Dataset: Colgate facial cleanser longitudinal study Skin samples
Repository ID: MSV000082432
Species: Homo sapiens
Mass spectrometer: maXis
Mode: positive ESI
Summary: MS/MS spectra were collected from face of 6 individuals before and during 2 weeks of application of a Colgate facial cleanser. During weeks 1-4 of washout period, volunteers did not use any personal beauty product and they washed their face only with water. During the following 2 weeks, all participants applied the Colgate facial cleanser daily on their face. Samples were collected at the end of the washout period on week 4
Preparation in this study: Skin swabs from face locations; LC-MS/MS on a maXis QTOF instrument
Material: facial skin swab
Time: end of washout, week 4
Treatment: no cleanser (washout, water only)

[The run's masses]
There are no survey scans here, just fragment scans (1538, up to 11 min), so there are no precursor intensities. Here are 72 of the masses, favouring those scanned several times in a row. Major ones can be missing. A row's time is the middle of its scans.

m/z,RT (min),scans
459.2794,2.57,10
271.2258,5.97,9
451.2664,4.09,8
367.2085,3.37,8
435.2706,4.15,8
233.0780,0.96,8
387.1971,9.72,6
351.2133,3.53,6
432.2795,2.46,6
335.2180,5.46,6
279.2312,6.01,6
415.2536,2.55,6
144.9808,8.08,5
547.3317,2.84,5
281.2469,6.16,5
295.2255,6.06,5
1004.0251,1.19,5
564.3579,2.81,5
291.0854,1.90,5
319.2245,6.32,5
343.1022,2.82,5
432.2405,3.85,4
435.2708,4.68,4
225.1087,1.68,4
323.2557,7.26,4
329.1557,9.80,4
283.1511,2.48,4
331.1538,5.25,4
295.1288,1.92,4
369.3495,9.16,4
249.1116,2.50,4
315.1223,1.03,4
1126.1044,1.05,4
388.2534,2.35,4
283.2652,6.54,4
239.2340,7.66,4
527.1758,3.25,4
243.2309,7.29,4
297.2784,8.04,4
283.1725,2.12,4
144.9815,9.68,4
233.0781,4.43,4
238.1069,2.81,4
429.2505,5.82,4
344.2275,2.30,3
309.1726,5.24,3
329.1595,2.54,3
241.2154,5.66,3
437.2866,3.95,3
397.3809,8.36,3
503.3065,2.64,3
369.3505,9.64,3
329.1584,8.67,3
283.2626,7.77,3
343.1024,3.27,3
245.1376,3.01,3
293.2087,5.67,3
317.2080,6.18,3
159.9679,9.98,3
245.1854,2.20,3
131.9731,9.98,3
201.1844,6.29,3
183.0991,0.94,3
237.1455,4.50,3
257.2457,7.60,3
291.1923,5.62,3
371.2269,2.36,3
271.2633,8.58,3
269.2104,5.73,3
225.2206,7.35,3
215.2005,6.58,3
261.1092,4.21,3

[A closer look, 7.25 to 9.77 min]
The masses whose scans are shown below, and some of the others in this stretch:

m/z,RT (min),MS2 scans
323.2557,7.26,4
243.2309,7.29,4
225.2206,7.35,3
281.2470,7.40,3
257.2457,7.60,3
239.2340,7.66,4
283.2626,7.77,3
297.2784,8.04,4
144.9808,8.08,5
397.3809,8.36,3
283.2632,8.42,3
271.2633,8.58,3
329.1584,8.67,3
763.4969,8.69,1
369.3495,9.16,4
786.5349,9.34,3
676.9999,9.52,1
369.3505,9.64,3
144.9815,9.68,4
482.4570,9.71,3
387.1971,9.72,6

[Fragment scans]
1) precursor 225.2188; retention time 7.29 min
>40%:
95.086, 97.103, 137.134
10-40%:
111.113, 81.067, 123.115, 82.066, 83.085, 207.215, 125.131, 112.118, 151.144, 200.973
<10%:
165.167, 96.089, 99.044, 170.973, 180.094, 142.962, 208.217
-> The ion is C15H29O+. This scan alone may not settle the call.

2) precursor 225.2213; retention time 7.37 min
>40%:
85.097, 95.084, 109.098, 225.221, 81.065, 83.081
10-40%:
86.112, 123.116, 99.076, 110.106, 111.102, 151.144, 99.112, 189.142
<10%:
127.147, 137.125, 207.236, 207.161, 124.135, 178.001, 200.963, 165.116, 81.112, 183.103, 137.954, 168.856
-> Best ion formula, uncertain: C15H29O+. Much of the strong signal is not assigned to this ion.

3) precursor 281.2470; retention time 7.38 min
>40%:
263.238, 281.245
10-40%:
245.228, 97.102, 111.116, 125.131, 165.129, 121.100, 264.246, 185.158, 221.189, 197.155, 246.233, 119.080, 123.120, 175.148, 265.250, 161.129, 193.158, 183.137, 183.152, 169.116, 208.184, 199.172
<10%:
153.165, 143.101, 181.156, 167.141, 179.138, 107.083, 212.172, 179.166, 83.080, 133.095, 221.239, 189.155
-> C18H33O2+; most likely C18H32O2 as [M+H]+. No structure assigned.
Peak assignments: 281.245: precursor | 263.238: C18H31O+ | 245.228: C18H29+ | 221.189: C15H25O+ | 197.155: C12H21O2+ | 193.158: C13H21O+ | 183.137: C11H19O2+ | 167.141: C11H19O+ | 165.129: C11H17O+ | 111.116: C8H15+

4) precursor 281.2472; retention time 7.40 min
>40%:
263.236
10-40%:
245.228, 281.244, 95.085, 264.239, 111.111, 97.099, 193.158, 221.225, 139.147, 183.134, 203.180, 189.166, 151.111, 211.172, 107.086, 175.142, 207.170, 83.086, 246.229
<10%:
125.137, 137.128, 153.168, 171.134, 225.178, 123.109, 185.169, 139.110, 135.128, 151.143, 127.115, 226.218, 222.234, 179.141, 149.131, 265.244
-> The ion is C18H33O2+.
Peak assignments: 281.244: precursor | 263.236: C18H31O+ | 221.225: C16H29+ | 203.180: C15H23+ | 193.158: C13H21O+ | 179.141: C12H19O+ | 151.111: C10H15O+ | 149.131: C11H17+ | 139.147: C10H19+ | 107.086: C8H11+ | 95.085: C7H11+ | 83.086: C6H11+

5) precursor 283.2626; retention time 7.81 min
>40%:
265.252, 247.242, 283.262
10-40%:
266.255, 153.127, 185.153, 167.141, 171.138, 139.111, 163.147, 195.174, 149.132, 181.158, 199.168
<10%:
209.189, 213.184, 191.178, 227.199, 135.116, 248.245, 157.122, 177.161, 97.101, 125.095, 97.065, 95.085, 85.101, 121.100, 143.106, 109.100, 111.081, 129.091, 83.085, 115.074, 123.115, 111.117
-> The ion is C18H35O2+.
Peak assignments: 283.262: precursor | 265.252: C18H33O+ | 247.242: C18H31+ | 227.199: C14H27O2+ | 213.184: C13H25O2+ | 209.189: C14H25O+ | 199.168: C12H23O2+ | 195.174: C13H23O+ | 185.153: C11H21O2+ | 181.158: C12H21O+ | 171.138: C10H19O2+ | 167.141: C11H19O+ | 157.122: C9H17O2+ | 153.127: C10H17O+ | 149.132: C11H17+ | 143.106: C8H15O2+ | 139.111: C9H15O+ | 135.116: C10H15+ | 129.091: C7H13O2+ | 125.095: C8H13O+ | 123.115: C9H15+ | 121.100: C9H13+ | 111.117: C8H15+ | 111.081: C7H11O+ | 109.100: C8H13+ | 97.101: C7H13+ | 97.065: C6H9O+ | 95.085: C7H11+ | 85.101: C6H13+ | 83.085: C6H11+

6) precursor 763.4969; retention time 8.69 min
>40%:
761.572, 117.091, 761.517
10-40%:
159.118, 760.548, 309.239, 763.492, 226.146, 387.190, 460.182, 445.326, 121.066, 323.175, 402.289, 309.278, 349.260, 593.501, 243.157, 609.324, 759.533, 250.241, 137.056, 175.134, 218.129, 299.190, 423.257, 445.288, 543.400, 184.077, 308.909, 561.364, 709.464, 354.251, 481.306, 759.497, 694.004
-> Mass differences fit 3 H2O to 709.464. By mass alone: 159.118 C12H15+, 121.066 C8H9O+. No confident formula. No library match.

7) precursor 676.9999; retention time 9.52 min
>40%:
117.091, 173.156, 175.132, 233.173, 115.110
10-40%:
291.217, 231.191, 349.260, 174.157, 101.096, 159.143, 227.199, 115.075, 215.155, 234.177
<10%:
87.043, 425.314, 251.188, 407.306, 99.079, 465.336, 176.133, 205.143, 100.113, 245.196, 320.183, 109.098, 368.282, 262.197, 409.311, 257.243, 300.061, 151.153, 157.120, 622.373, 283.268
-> By mass alone: 100.113 C6H14N+, 87.043 C4H7O2+. No confident formula. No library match.

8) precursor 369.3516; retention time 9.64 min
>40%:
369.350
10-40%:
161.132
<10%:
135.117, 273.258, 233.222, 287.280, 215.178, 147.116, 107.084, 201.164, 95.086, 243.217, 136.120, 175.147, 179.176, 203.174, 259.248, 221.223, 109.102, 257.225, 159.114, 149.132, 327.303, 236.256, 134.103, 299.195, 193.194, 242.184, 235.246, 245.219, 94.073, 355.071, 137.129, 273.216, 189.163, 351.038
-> The ion is C27H45+.
Peak assignments: 369.350: precursor | 327.303: C24H39+ | 273.258: C20H33+ | 257.225: C19H29+ | 215.178: C16H23+ | 201.164: C15H21+ | 193.194: C14H25+ | 189.163: C14H21+ | 175.147: C13H19+ | 161.132: C12H17+ | 149.132: C11H17+ | 147.116: C11H15+ | 135.117: C10H15+ | 109.102: C8H13+ | 107.084: C8H11+ | 95.086: C7H11+

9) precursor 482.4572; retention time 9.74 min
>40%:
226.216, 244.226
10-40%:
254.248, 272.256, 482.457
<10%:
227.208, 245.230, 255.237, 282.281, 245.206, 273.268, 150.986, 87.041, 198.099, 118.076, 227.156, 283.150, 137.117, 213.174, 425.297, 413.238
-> C30H60NO3+; most likely C30H59NO3 as [M+H]+. No structure assigned. Likely class: Fatty Acyls.
Candidates for C30H59NO3 [M+H]+, with the chance of each: 0.16 CCCCCCCCCCCCCCCC(=O)OCCNC(=O)CCCCCCCCCCC (in silico) | 0.84 other
Peak assignments: 482.457: precursor | 272.256: C16H34NO2+ | 254.248: C16H32NO+ | 244.226: C14H30NO2+ | 226.216: C14H28NO+

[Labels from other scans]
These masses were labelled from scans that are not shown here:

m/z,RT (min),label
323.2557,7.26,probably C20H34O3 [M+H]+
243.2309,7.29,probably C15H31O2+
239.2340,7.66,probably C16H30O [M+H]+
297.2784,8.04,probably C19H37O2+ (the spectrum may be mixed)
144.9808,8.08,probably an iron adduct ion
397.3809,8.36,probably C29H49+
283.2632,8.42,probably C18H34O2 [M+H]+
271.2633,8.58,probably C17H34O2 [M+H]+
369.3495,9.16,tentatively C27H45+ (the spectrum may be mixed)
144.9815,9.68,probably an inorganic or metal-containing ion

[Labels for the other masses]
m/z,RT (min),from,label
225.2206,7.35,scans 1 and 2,probably C15H29O+
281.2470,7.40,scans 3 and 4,probably C18H32O2 [M+H]+
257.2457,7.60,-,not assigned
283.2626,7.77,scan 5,C18H35O2+
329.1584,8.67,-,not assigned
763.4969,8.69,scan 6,not assigned
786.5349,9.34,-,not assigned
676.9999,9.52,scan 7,not assigned
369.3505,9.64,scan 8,C27H45+
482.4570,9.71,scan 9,probably C30H59NO3 [M+H]+
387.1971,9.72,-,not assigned